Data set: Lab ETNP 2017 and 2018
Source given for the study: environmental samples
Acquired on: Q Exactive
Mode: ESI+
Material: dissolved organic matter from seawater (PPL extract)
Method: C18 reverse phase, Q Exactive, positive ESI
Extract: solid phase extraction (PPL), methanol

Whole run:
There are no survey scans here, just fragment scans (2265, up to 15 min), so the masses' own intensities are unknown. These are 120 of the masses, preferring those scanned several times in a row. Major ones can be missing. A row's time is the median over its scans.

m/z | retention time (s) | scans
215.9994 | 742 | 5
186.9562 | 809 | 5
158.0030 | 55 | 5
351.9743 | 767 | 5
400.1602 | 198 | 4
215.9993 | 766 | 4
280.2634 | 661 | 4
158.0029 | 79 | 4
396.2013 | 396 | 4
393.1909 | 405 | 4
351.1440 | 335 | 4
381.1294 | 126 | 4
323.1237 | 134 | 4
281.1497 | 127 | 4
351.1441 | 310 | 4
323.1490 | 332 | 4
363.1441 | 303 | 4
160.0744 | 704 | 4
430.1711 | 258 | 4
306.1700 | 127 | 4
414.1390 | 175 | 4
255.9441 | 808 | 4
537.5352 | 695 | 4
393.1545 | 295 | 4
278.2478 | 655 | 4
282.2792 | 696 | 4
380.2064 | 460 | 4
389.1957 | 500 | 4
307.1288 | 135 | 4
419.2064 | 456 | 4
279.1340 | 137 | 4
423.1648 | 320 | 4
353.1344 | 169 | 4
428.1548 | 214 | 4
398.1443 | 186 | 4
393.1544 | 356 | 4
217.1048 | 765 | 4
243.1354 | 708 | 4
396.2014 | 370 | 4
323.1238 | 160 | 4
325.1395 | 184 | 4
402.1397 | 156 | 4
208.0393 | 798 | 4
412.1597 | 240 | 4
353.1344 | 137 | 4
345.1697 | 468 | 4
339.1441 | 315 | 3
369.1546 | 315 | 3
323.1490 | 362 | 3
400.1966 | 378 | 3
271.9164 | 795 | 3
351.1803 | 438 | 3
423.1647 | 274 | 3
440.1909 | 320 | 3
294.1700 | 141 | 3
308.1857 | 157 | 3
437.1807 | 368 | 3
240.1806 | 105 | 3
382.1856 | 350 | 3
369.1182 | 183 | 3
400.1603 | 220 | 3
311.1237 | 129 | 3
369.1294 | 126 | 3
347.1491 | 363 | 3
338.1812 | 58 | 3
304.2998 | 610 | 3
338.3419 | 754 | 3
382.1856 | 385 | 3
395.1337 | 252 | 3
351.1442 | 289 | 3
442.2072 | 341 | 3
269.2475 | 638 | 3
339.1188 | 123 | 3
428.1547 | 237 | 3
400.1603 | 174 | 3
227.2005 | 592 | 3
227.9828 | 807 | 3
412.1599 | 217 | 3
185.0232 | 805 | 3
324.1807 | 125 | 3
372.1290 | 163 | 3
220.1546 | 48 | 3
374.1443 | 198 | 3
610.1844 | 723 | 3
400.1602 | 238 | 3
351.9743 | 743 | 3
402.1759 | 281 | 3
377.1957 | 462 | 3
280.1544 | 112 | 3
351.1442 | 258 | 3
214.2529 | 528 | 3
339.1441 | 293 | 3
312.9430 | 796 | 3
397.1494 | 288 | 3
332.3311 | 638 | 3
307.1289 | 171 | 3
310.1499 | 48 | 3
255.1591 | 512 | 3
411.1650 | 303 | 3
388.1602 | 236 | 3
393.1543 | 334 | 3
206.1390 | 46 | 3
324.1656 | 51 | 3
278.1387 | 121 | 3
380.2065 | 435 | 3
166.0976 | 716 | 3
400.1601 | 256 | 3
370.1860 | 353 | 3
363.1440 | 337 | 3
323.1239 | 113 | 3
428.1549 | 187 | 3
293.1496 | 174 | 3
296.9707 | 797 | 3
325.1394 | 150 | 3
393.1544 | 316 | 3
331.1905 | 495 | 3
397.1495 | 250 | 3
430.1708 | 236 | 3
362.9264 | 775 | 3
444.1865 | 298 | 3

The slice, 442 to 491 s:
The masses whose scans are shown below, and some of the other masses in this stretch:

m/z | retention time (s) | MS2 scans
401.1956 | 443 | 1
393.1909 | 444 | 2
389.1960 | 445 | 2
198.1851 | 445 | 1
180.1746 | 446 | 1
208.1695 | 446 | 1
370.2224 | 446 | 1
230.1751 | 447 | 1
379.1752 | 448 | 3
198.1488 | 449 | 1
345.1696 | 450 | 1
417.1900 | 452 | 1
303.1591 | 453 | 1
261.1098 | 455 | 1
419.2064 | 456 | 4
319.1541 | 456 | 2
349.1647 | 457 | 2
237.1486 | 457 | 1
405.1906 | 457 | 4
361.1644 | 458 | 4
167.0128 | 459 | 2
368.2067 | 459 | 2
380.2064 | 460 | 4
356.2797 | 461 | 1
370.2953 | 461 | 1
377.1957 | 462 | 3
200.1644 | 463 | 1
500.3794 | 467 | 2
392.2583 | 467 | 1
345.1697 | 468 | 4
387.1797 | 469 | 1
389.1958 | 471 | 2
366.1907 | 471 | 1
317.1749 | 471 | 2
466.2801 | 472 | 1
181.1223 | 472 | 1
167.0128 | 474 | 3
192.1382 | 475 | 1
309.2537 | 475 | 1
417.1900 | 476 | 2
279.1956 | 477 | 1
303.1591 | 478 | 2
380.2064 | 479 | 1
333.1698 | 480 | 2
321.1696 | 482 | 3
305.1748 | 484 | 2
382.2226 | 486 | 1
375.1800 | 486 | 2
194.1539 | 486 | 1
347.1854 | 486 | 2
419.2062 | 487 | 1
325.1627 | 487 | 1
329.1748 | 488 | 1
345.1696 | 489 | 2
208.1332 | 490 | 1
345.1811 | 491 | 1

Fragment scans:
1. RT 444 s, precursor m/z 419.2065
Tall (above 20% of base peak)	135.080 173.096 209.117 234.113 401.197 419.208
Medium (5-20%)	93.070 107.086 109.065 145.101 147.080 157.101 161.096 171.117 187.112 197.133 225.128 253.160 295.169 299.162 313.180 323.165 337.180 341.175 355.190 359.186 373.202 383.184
Composition C23H31O7+; not identified further. This scan alone may not settle the call.
Peak assignments:
  93.070 C7H9+
  107.086 C8H11+
  109.065 C7H9O+
  135.080 C9H11O+
  145.101 C11H13+
  147.080 C10H11O+
  157.101 C12H13+
  161.096 C11H13O+
  171.117 C13H15+
  173.096 C12H13O+
  187.112 C13H15O+
  197.133 C15H17+
  209.117 C12H17O3+
  225.128 C16H17O+ loss of C7H14O6
  253.160 C18H21O+ loss of C5H10O6
  295.169 C20H23O2+ loss of C3H8O5
  313.180 C20H25O3+ loss of C3H6O4
  323.165 C21H23O3+
  337.180 C22H25O3+
  341.175 C21H25O4+ loss of C2H6O3
  355.190 C22H27O4+ loss of CH2O2 + H2O
  359.186 C21H27O5+ loss of C2H4O2
  373.202 C22H29O5+ loss of CH2O2
  401.197 C23H29O6+ loss of H2O
  419.208 precursor

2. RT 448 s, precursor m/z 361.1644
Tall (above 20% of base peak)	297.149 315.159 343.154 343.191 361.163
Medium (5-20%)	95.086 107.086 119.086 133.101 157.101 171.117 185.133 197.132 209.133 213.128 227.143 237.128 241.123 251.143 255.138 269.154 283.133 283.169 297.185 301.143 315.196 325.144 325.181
Ion C20H25O6+, likely [M+H]+ of C20H24O6; structure open.
Peak assignments:
  95.086 C7H11+
  107.086 C8H11+
  119.086 C9H11+
  133.101 C10H13+
  157.101 C12H13+
  171.117 C13H15+ loss of C7H10O6
  185.133 C14H17+ loss of C6H8O6
  197.132 C15H17+ loss of C5H8O6
  209.133 C16H17+ loss of C4H8O6
  213.128 C15H17O+ loss of C5H8O5
  227.143 C16H19O+ loss of C4H6O5
  237.128 C17H17O+ loss of C3H8O5
  241.123 C16H17O2+ loss of C4H8O4
  251.143 C18H19O+ loss of C2H6O5
  255.138 C17H19O2+ loss of C3H6O4
  269.154 C18H21O2+ loss of C2H4O4
  283.133 C18H19O3+ loss of C2H6O3
  283.169 C19H23O2+ loss of CH2O4
  297.149 C19H21O3+ loss of CH2O2 + H2O
  301.143 C18H21O4+ loss of C2H4O2
  315.159 C19H23O4+ loss of CH2O2
  325.144 C20H21O4+ loss of 2 H2O
  343.154 C20H23O5+ loss of H2O
  361.163 precursor

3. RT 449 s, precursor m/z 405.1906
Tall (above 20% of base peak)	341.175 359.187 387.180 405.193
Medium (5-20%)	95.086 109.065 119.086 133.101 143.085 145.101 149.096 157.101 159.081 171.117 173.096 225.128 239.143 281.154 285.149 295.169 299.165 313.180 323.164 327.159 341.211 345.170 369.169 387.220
Ion C22H29O7+, likely [M+H]+ of C22H28O7; structure open.
Peak assignments:
  95.086 C7H11+
  109.065 C7H9O+
  119.086 C9H11+
  133.101 C10H13+
  143.085 C11H11+
  145.101 C11H13+
  149.096 C10H13O+
  157.101 C12H13+
  159.081 C11H11O+
  171.117 C13H15+
  173.096 C12H13O+
  225.128 C16H17O+ loss of C6H12O6
  239.143 C17H19O+ loss of C5H10O6
  281.154 C19H21O2+ loss of C3H8O5
  285.149 C18H21O3+ loss of C4H8O4
  295.169 C20H23O2+ loss of C2H6O5
  299.165 C19H23O3+ loss of C3H6O4
  313.180 C20H25O3+ loss of C2H4O4
  323.164 C21H23O3+
  327.159 C20H23O4+ loss of C2H6O3
  341.175 C21H25O4+ loss of CH2O2 + H2O
  345.170 C20H25O5+ loss of C2H4O2
  369.169 C22H25O5+ loss of 2 H2O
  387.180 C22H27O6+ loss of H2O
  405.193 precursor

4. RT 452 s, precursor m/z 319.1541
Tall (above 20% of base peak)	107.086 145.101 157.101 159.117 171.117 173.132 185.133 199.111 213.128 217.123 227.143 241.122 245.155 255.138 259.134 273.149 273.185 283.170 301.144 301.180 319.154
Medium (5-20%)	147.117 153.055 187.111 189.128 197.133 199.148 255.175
Composition C18H23O5+; not identified further.
Peak assignments:
  107.086 C8H11+
  145.101 C11H13+ loss of C7H10O5
  147.117 C11H15+ loss of C7H8O5
  153.055 C8H9O3+ loss of C10H14O2
  157.101 C12H13+ loss of C6H10O5
  159.117 C12H15+ loss of C6H8O5
  171.117 C13H15+ loss of C5H8O5
  173.132 C13H17+ loss of C5H6O5
  185.133 C14H17+ loss of C4H6O5
  187.111 C13H15O+ loss of C5H8O4
  189.128 C13H17O+ loss of C5H6O4
  197.133 C15H17+ loss of C3H6O5
  199.111 C14H15O+ loss of C4H8O4
  199.148 C15H19+ loss of C3H4O5
  213.128 C15H17O+ loss of C3H6O4
  217.123 C14H17O2+ loss of C4H6O3
  227.143 C16H19O+ loss of C2H4O4
  241.122 C16H17O2+ loss of C2H6O3
  245.155 C16H21O2+ loss of C2H2O3
  255.138 C17H19O2+ loss of CH2O2 + H2O
  273.149 C17H21O3+ loss of CH2O2
  301.144 C18H21O4+ loss of H2O
  319.154 precursor

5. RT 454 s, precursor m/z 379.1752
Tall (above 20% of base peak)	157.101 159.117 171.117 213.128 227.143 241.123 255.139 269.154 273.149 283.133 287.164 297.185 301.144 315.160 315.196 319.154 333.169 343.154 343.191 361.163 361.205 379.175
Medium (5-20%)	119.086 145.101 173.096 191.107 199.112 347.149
Ion C20H27O7+, likely [M+H]+ of C20H26O7; structure open.
Structure candidates for C20H26O7 [M+H]+, most likely first:
  Chaparrinone, CC1=CC(=O)C(O)C2(C)C1CC1OC(=O)CC3C(C)C(O)C4(O)OCC13C42: 0.07
  COC1=C(CO)C2CC(=O)OC3CC4CCC(O)C(=O)C4(C)C(C1=O)C32C: 0.04
  none of these: 0.89
Peak assignments:
  119.086 C9H11+
  145.101 C11H13+
  157.101 C12H13+
  159.117 C12H15+
  171.117 C13H15+
  173.096 C12H13O+
  191.107 C12H15O2+ loss of C8H12O5
  199.112 C14H15O+ loss of C6H12O6
  213.128 C15H17O+ loss of C5H10O6
  227.143 C16H19O+ loss of C4H8O6
  241.123 C16H17O2+ loss of C4H10O5
  255.139 C17H19O2+ loss of C3H8O5
  269.154 C18H21O2+ loss of C2H6O5
  273.149 C17H21O3+ loss of C3H6O4
  283.133 C18H19O3+
  287.164 C18H23O3+ loss of C2H4O4
  301.144 C18H21O4+ loss of C2H6O3
  315.160 C19H23O4+ loss of CH2O2 + H2O
  319.154 C18H23O5+ loss of C2H4O2
  333.169 C19H25O5+ loss of CH2O2
  343.154 C20H23O5+ loss of 2 H2O
  347.149 C19H23O6+ loss of CH4O
  379.175 precursor

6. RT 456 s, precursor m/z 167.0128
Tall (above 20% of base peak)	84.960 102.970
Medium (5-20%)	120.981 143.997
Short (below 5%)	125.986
Reads as inorganic or metal-containing ion.

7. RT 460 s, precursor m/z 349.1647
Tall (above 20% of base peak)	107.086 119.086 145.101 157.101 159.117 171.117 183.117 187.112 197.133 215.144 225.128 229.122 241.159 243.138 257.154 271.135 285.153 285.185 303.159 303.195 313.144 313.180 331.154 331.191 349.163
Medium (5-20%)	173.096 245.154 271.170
Ion C19H25O6+, likely [M+H]+ of C19H24O6; structure open.
Peak assignments:
  107.086 C8H11+
  119.086 C9H11+
  145.101 C11H13+
  157.101 C12H13+ loss of C7H12O6
  159.117 C12H15+ loss of C7H10O6
  171.117 C13H15+ loss of C6H10O6
  173.096 C12H13O+ loss of C7H12O5
  183.117 C14H15+ loss of C5H10O6
  187.112 C13H15O+ loss of C6H10O5
  197.133 C15H17+ loss of C4H8O6
  215.144 C15H19O+ loss of C4H6O5
  225.128 C16H17O+ loss of C3H8O5
  229.122 C15H17O2+ loss of C4H8O4
  241.159 C17H21O+ loss of C2H4O5
  243.138 C16H19O2+ loss of C3H6O4
  245.154 C16H21O2+ loss of C3H4O4
  257.154 C17H21O2+ loss of C2H4O4
  271.170 C18H23O2+ loss of CH2O4
  303.159 C18H23O4+ loss of CH2O2
  313.144 C19H21O4+ loss of 2 H2O
  331.154 C19H23O5+ loss of H2O
  349.163 precursor

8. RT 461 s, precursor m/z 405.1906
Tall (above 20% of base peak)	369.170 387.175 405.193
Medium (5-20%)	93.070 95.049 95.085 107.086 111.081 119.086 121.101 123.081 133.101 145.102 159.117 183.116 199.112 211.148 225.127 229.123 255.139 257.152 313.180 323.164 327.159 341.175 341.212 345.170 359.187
Ion C22H29O7+, likely [M+H]+ of C22H28O7; structure open.
Peak assignments:
  93.070 C7H9+
  95.049 C6H7O+
  95.085 C7H11+
  107.086 C8H11+
  111.081 C7H11O+
  119.086 C9H11+
  121.101 C9H13+
  123.081 C8H11O+
  133.101 C10H13+
  145.102 C11H13+
  159.117 C12H15+
  183.116 C14H15+
  199.112 C14H15O+
  211.148 C16H19+ loss of C6H10O7
  225.127 C16H17O+ loss of C6H12O6
  229.123 C15H17O2+ loss of C7H12O5
  255.139 C17H19O2+ loss of C5H10O5
  313.180 C20H25O3+ loss of C2H4O4
  323.164 C21H23O3+
  327.159 C20H23O4+ loss of C2H6O3
  341.175 C21H25O4+ loss of CH2O2 + H2O
  345.170 C20H25O5+ loss of C2H4O2
  359.187 C21H27O5+ loss of CH2O2
  369.170 C22H25O5+ loss of 2 H2O
  405.193 precursor

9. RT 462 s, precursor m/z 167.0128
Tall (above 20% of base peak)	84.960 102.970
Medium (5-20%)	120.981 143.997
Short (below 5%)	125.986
Reads as inorganic or metal-containing ion.

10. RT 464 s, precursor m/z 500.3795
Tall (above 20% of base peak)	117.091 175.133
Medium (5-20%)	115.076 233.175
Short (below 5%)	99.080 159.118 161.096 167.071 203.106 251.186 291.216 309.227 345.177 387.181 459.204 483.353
Likely PPG (8), CC(O)COC(C)COC(C)COC(C)COC(C)COC(C)COC(C)COC(C)CO (C24H50O9, [M+NH4]+).
Structure candidates for C24H50O9 [M+NH4]+, most likely first:
  PPG (8), CC(O)COC(C)COC(C)COC(C)COC(C)COC(C)COC(C)COC(C)CO: 0.75
  OCCCOCCCOCCCOCCCOCCCOCCCOCCCOCCCO: 0.05
  CC(O)COC(C)COC(C)COC(C)COCC(C)OCC(C)OCC(C)OCC(C)O: 0.04
  none of these: 0.16
Peak assignments:
  115.076 C6H11O2+
  117.091 C6H13O2+
  175.133 C9H19O3+
  233.175 C12H25O4+
  483.353 C24H51O9+ loss of NH3

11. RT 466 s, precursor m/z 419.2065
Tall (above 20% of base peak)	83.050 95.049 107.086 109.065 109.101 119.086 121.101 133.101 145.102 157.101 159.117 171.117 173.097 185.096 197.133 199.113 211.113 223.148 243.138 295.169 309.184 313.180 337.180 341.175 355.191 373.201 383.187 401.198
Composition C23H31O7+; not identified further.
Peak assignments:
  83.050 C5H7O+
  95.049 C6H7O+
  107.086 C8H11+
  109.065 C7H9O+
  109.101 C8H13+
  119.086 C9H11+
  121.101 C9H13+
  133.101 C10H13+
  145.102 C11H13+
  157.101 C12H13+
  159.117 C12H15+
  171.117 C13H15+
  185.096 C13H13O+
  197.133 C15H17+
  199.113 C14H15O+
  211.113 C15H15O+
  223.148 C17H19+ loss of C6H12O7
  243.138 C16H19O2+ loss of C7H12O5
  295.169 C20H23O2+ loss of C3H8O5
  313.180 C20H25O3+ loss of C3H6O4
  337.180 C22H25O3+
  341.175 C21H25O4+ loss of C2H6O3
  355.191 C22H27O4+ loss of CH2O2 + H2O
  373.201 C22H29O5+ loss of CH2O2

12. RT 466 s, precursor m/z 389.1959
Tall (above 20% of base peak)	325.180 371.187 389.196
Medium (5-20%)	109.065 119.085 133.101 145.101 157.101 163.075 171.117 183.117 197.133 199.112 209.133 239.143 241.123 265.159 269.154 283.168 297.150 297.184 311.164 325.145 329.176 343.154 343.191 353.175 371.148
Ion C22H29O6+, likely [M+H]+ of C22H28O6; structure open.
Structure candidates for C22H28O6 [M+H]+, most likely first:
  Quassin, COC1=CC(C)C2CC3OC(=O)CC4C(C)=C(OC)C(=O)C(C2(C)C1=O)C34C: 0.16
  COC1=CC(C)C2CC3OC(=O)C=C4C(C)C5OCOC5C(C43C)C2(C)C1=O: 0.06
  none of these: 0.78
Peak assignments:
  109.065 C7H9O+
  119.085 C9H11+
  133.101 C10H13+
  145.101 C11H13+
  157.101 C12H13+
  163.075 C10H11O2+
  171.117 C13H15+
  183.117 C14H15+
  197.133 C15H17+ loss of C7H12O6
  199.112 C14H15O+ loss of C8H14O5
  209.133 C16H17+ loss of C6H12O6
  239.143 C17H19O+ loss of C5H10O5
  241.123 C16H17O2+ loss of C6H12O4
  265.159 C19H21O+ loss of C3H8O5
  269.154 C18H21O2+ loss of C4H8O4
  297.184 C20H25O2+ loss of C2H4O4
  311.164 C20H23O3+ loss of C2H6O3
  325.180 C21H25O3+ loss of CH2O2 + H2O
  343.154 C20H23O5+ loss of C2H6O
  343.191 C21H27O4+ loss of CH2O2
  353.175 C22H25O4+ loss of 2 H2O
  389.196 precursor

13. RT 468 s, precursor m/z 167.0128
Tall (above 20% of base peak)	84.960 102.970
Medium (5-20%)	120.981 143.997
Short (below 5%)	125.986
Reads as inorganic or metal-containing ion.

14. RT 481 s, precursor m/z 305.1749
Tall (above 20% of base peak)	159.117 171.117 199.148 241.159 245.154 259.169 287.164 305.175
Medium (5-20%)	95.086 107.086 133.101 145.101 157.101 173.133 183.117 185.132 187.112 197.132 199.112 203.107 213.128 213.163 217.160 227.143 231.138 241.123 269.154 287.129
Composition C18H25O4+; not identified further.
Peak assignments:
  95.086 C7H11+
  107.086 C8H11+ loss of C10H14O4
  133.101 C10H13+ loss of C8H12O4
  145.101 C11H13+ loss of C7H12O4
  157.101 C12H13+ loss of C6H12O4
  159.117 C12H15+ loss of C6H10O4
  171.117 C13H15+ loss of C5H10O4
  173.133 C13H17+ loss of C5H8O4
  183.117 C14H15+ loss of C4H10O4
  185.132 C14H17+ loss of C4H8O4
  187.112 C13H15O+ loss of C5H10O3
  197.132 C15H17+ loss of C3H8O4
  199.112 C14H15O+ loss of C4H10O3
  199.148 C15H19+ loss of C3H6O4
  203.107 C13H15O2+ loss of C5H10O2
  213.128 C15H17O+ loss of C3H8O3
  213.163 C16H21+ loss of C2H4O4
  217.160 C15H21O+ loss of C3H4O3
  227.143 C16H19O+ loss of C2H6O3
  231.138 C15H19O2+ loss of C3H6O2
  241.123 C16H17O2+
  241.159 C17H21O+ loss of CH2O2 + H2O
  245.154 C16H21O2+ loss of C2H4O2
  259.169 C17H23O2+ loss of CH2O2
  269.154 C18H21O2+ loss of 2 H2O
  287.164 C18H23O3+ loss of H2O
  305.175 precursor

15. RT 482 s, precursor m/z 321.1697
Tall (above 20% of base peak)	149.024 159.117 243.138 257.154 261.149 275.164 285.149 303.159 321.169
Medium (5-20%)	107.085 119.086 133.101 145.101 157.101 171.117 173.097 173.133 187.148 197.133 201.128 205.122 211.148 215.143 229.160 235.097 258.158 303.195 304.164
Ion C18H25O5+, likely [M+H]+ of C18H24O5; structure open.
Peak assignments:
  107.085 C8H11+
  119.086 C9H11+
  133.101 C10H13+ loss of C8H12O5
  145.101 C11H13+ loss of C7H12O5
  149.024 C8H5O3+ loss of C10H20O2
  157.101 C12H13+ loss of C6H12O5
  159.117 C12H15+ loss of C6H10O5
  171.117 C13H15+ loss of C5H10O5
  173.097 C12H13O+ loss of C6H12O4
  173.133 C13H17+ loss of C5H8O5
  187.148 C14H19+ loss of C4H6O5
  197.133 C15H17+ loss of C3H8O5
  201.128 C14H17O+ loss of C4H8O4
  205.122 C13H17O2+ loss of C5H8O3
  211.148 C16H19+ loss of C2H6O5
  215.143 C15H19O+ loss of C3H6O4
  235.097 C13H15O4+ loss of C5H10O
  243.138 C16H19O2+ loss of C2H6O3
  257.154 C17H21O2+ loss of CH2O2 + H2O
  261.149 C16H21O3+ loss of C2H4O2
  275.164 C17H23O3+ loss of CH2O2
  285.149 C18H21O3+ loss of 2 H2O
  303.159 C18H23O4+ loss of H2O
  321.169 precursor

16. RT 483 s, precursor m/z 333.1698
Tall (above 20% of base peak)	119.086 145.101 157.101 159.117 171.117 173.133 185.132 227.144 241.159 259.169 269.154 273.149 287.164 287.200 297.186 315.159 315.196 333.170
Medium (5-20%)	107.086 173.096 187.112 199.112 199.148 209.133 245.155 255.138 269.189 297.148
Composition C19H25O5+; not identified further.
Peak assignments:
  107.086 C8H11+
  119.086 C9H11+
  145.101 C11H13+ loss of C8H12O5
  157.101 C12H13+ loss of C7H12O5
  159.117 C12H15+ loss of C7H10O5
  171.117 C13H15+ loss of C6H10O5
  173.096 C12H13O+ loss of C7H12O4
  173.133 C13H17+ loss of C6H8O5
  185.132 C14H17+ loss of C5H8O5
  187.112 C13H15O+ loss of C6H10O4
  199.112 C14H15O+ loss of C5H10O4
  199.148 C15H19+ loss of C4H6O5
  209.133 C16H17+ loss of C3H8O5
  227.144 C16H19O+ loss of C3H6O4
  241.159 C17H21O+ loss of C2H4O4
  245.155 C16H21O2+ loss of C3H4O3
  255.138 C17H19O2+ loss of C2H6O3
  259.169 C17H23O2+ loss of C2H2O3
  269.154 C18H21O2+ loss of CH2O2 + H2O
  273.149 C17H21O3+ loss of C2H4O2
  287.164 C18H23O3+ loss of CH2O2
  297.148 C19H21O3+ loss of 2 H2O
  315.159 C19H23O4+ loss of H2O
  333.170 precursor

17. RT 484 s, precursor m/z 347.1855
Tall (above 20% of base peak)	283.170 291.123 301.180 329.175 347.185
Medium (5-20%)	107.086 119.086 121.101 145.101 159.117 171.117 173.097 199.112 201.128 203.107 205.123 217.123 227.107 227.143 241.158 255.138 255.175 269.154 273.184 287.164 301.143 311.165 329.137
Composition C20H27O5+; not identified further.
Peak assignments:
  107.086 C8H11+
  119.086 C9H11+
  121.101 C9H13+
  145.101 C11H13+
  159.117 C12H15+ loss of C8H12O5
  171.117 C13H15+ loss of C7H12O5
  173.097 C12H13O+ loss of C8H14O4
  199.112 C14H15O+ loss of C6H12O4
  201.128 C14H17O+ loss of C6H10O4
  203.107 C13H15O2+ loss of C7H12O3
  205.123 C13H17O2+ loss of C7H10O3
  217.123 C14H17O2+ loss of C6H10O3
  227.107 C15H15O2+ loss of C5H12O3
  227.143 C16H19O+ loss of C4H8O4
  241.158 C17H21O+ loss of C3H6O4
  255.138 C17H19O2+ loss of C3H8O3
  255.175 C18H23O+ loss of C2H4O4
  269.154 C18H21O2+ loss of C2H6O3
  273.184 C18H25O2+ loss of C2H2O3
  283.170 C19H23O2+ loss of CH2O2 + H2O
  287.164 C18H23O3+ loss of C2H4O2
  291.123 C16H19O5+ loss of C4H8
  301.143 C18H21O4+ loss of C2H6O
  301.180 C19H25O3+ loss of CH2O2
  311.165 C20H23O3+ loss of 2 H2O
  329.175 C20H25O4+ loss of H2O
  347.185 precursor

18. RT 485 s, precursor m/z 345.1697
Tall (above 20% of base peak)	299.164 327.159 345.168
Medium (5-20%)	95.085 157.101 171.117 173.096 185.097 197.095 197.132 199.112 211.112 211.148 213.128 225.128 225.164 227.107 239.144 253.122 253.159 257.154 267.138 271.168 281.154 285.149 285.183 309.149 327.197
Composition C20H25O5+; not identified further.
Peak assignments:
  95.085 C7H11+
  157.101 C12H13+ loss of C8H12O5
  171.117 C13H15+ loss of C7H10O5
  173.096 C12H13O+ loss of C8H12O4
  185.097 C13H13O+ loss of C7H12O4
  197.095 C14H13O+ loss of C6H12O4
  197.132 C15H17+ loss of C5H8O5
  199.112 C14H15O+ loss of C6H10O4
  211.112 C15H15O+ loss of C5H10O4
  211.148 C16H19+ loss of C4H6O5
  213.128 C15H17O+ loss of C5H8O4
  225.128 C16H17O+ loss of C4H8O4
  225.164 C17H21+ loss of C3H4O5
  227.107 C15H15O2+ loss of C5H10O3
  239.144 C17H19O+ loss of C3H6O4
  253.122 C17H17O2+ loss of C3H8O3
  253.159 C18H21O+ loss of C2H4O4
  257.154 C17H21O2+ loss of C3H4O3
  267.138 C18H19O2+ loss of C2H6O3
  281.154 C19H21O2+ loss of CH2O2 + H2O
  285.149 C18H21O3+ loss of C2H4O2
  299.164 C19H23O3+ loss of CH2O2
  309.149 C20H21O3+ loss of 2 H2O
  327.159 C20H23O4+ loss of H2O
  345.168 precursor

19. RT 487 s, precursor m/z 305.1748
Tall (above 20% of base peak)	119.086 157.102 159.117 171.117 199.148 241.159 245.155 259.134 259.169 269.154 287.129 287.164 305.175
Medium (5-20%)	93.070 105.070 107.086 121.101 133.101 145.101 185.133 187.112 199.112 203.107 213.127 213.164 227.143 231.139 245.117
Composition C18H25O4+; not identified further.
Peak assignments:
  93.070 C7H9+
  105.070 C8H9+
  107.086 C8H11+ loss of C10H14O4
  119.086 C9H11+ loss of C9H14O4
  121.101 C9H13+ loss of C9H12O4
  133.101 C10H13+ loss of C8H12O4
  145.101 C11H13+ loss of C7H12O4
  157.102 C12H13+ loss of C6H12O4
  159.117 C12H15+ loss of C6H10O4
  171.117 C13H15+ loss of C5H10O4
  185.133 C14H17+ loss of C4H8O4
  187.112 C13H15O+ loss of C5H10O3
  199.112 C14H15O+ loss of C4H10O3
  199.148 C15H19+ loss of C3H6O4
  203.107 C13H15O2+ loss of C5H10O2
  213.127 C15H17O+ loss of C3H8O3
  213.164 C16H21+ loss of C2H4O4
  227.143 C16H19O+ loss of C2H6O3
  231.139 C15H19O2+ loss of C3H6O2
  241.159 C17H21O+ loss of CH2O2 + H2O
  245.117 C15H17O3+ loss of C3H8O
  259.169 C17H23O2+ loss of CH2O2
  269.154 C18H21O2+ loss of 2 H2O
  287.164 C18H23O3+ loss of H2O
  305.175 precursor

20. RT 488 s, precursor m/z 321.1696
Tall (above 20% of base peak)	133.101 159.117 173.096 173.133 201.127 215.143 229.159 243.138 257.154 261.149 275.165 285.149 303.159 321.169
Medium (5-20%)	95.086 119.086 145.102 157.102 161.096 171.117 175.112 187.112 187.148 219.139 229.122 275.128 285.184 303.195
Ion C18H25O5+, likely [M+H]+ of C18H24O5; structure open.
Peak assignments:
  95.086 C7H11+
  119.086 C9H11+
  133.101 C10H13+ loss of C8H12O5
  145.102 C11H13+ loss of C7H12O5
  157.102 C12H13+ loss of C6H12O5
  159.117 C12H15+ loss of C6H10O5
  161.096 C11H13O+ loss of C7H12O4
  171.117 C13H15+ loss of C5H10O5
  173.096 C12H13O+ loss of C6H12O4
  173.133 C13H17+ loss of C5H8O5
  175.112 C12H15O+ loss of C6H10O4
  187.112 C13H15O+ loss of C5H10O4
  187.148 C14H19+ loss of C4H6O5
  201.127 C14H17O+ loss of C4H8O4
  215.143 C15H19O+ loss of C3H6O4
  219.139 C14H19O2+ loss of C4H6O3
  229.122 C15H17O2+ loss of C3H8O3
  229.159 C16H21O+ loss of C2H4O4
  243.138 C16H19O2+ loss of C2H6O3
  257.154 C17H21O2+ loss of CH2O2 + H2O
  261.149 C16H21O3+ loss of C2H4O2
  275.128 C16H19O4+ loss of C2H6O
  275.165 C17H23O3+ loss of CH2O2
  285.149 C18H21O3+ loss of 2 H2O
  303.159 C18H23O4+ loss of H2O
  321.169 precursor

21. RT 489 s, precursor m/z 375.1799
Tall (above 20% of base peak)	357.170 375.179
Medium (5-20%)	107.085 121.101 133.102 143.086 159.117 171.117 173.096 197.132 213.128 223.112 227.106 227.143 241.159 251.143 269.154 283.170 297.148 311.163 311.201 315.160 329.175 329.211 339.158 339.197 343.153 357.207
Composition C21H27O6+; not identified further.
Peak assignments:
  107.085 C8H11+
  121.101 C9H13+
  133.102 C10H13+
  143.086 C11H11+
  159.117 C12H15+
  171.117 C13H15+
  173.096 C12H13O+
  197.132 C15H17+ loss of C6H10O6
  213.128 C15H17O+ loss of C6H10O5
  223.112 C16H15O+ loss of C5H12O5
  227.106 C15H15O2+ loss of C6H12O4
  227.143 C16H19O+ loss of C5H8O5
  241.159 C17H21O+ loss of C4H6O5
  251.143 C18H19O+ loss of C3H8O5
  269.154 C18H21O2+ loss of C3H6O4
  283.170 C19H23O2+ loss of C2H4O4
  297.148 C19H21O3+ loss of C2H6O3
  315.160 C19H23O4+ loss of C2H4O2
  329.175 C20H25O4+ loss of CH2O2
  343.153 C20H23O5+ loss of CH4O
  357.170 C21H25O5+ loss of H2O
  375.179 precursor

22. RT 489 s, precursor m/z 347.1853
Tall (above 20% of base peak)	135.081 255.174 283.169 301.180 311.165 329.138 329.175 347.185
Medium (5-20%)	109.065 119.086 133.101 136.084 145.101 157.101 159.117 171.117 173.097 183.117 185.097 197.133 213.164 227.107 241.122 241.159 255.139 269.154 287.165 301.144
Composition C20H27O5+; not identified further.
Peak assignments:
  109.065 C7H9O+
  119.086 C9H11+
  133.101 C10H13+
  135.081 C9H11O+
  145.101 C11H13+
  157.101 C12H13+ loss of C8H14O5
  159.117 C12H15+ loss of C8H12O5
  171.117 C13H15+ loss of C7H12O5
  173.097 C12H13O+ loss of C8H14O4
  183.117 C14H15+ loss of C6H12O5
  185.097 C13H13O+ loss of C7H14O4
  197.133 C15H17+ loss of C5H10O5
  213.164 C16H21+ loss of C4H6O5
  227.107 C15H15O2+ loss of C5H12O3
  241.122 C16H17O2+ loss of C4H10O3
  241.159 C17H21O+ loss of C3H6O4
  255.139 C17H19O2+ loss of C3H8O3
  255.174 C18H23O+ loss of C2H4O4
  269.154 C18H21O2+ loss of C2H6O3
  283.169 C19H23O2+ loss of CH2O2 + H2O
  287.165 C18H23O3+ loss of C2H4O2
  301.144 C18H21O4+ loss of C2H6O
  301.180 C19H25O3+ loss of CH2O2
  311.165 C20H23O3+ loss of 2 H2O
  329.175 C20H25O4+ loss of H2O
  347.185 precursor

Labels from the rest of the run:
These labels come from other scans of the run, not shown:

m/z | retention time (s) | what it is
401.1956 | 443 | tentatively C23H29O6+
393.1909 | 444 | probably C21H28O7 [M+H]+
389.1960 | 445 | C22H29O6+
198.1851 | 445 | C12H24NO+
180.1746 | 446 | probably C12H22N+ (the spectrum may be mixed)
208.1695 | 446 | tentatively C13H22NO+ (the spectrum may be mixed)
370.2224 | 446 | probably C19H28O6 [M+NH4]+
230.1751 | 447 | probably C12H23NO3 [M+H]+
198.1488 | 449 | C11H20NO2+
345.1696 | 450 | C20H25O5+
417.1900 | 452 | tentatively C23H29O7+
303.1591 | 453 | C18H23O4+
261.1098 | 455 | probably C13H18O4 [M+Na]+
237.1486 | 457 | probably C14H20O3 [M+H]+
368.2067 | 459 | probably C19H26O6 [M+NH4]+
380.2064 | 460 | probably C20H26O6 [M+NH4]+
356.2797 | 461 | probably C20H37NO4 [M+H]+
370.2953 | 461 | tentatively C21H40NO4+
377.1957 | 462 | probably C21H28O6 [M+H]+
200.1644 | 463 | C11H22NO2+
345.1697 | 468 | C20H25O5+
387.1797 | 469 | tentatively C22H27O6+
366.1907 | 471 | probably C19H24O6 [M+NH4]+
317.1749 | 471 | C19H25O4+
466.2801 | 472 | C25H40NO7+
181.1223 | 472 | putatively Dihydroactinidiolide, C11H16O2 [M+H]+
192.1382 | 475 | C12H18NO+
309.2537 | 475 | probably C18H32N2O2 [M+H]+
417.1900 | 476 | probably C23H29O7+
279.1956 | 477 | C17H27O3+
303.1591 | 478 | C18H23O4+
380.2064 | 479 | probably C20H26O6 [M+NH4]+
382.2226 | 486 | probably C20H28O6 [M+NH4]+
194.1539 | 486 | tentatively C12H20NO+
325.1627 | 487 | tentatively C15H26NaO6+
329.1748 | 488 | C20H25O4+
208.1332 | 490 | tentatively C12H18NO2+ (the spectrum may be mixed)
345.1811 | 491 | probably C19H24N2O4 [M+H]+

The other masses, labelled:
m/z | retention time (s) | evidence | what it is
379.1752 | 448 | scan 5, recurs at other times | probably C20H26O7 [M+H]+ (perhaps background, or a peak's tail)
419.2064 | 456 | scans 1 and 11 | probably C23H31O7+
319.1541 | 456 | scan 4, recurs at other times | C18H23O5+ (perhaps background, or a peak's tail)
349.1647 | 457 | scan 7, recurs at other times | probably C19H24O6 [M+H]+ (perhaps background, or a peak's tail)
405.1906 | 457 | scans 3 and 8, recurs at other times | probably C22H28O7 [M+H]+ (perhaps background, or a peak's tail)
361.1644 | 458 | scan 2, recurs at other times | probably C20H24O6 [M+H]+ (perhaps background, or a peak's tail)
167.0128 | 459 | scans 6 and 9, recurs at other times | probably an inorganic or metal-containing ion (perhaps background, or a peak's tail)
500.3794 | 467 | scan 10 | likely PPG (8), C24H50O9 [M+NH4]+, usually a lab contaminant
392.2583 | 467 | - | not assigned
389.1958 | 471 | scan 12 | probably C22H28O6 [M+H]+
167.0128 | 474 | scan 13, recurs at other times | probably an inorganic or metal-containing ion (perhaps background, or a peak's tail)
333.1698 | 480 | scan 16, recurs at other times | C19H25O5+ (perhaps background, or a peak's tail)
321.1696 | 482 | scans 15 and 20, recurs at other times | probably C18H24O5 [M+H]+ (perhaps background, or a peak's tail)
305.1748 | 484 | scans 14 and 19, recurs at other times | C18H25O4+ (perhaps background, or a peak's tail)
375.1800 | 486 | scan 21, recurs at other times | C21H27O6+ (perhaps background, or a peak's tail)
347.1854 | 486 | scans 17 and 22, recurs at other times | C20H27O5+ (perhaps background, or a peak's tail)
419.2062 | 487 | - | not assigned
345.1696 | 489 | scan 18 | C20H25O5+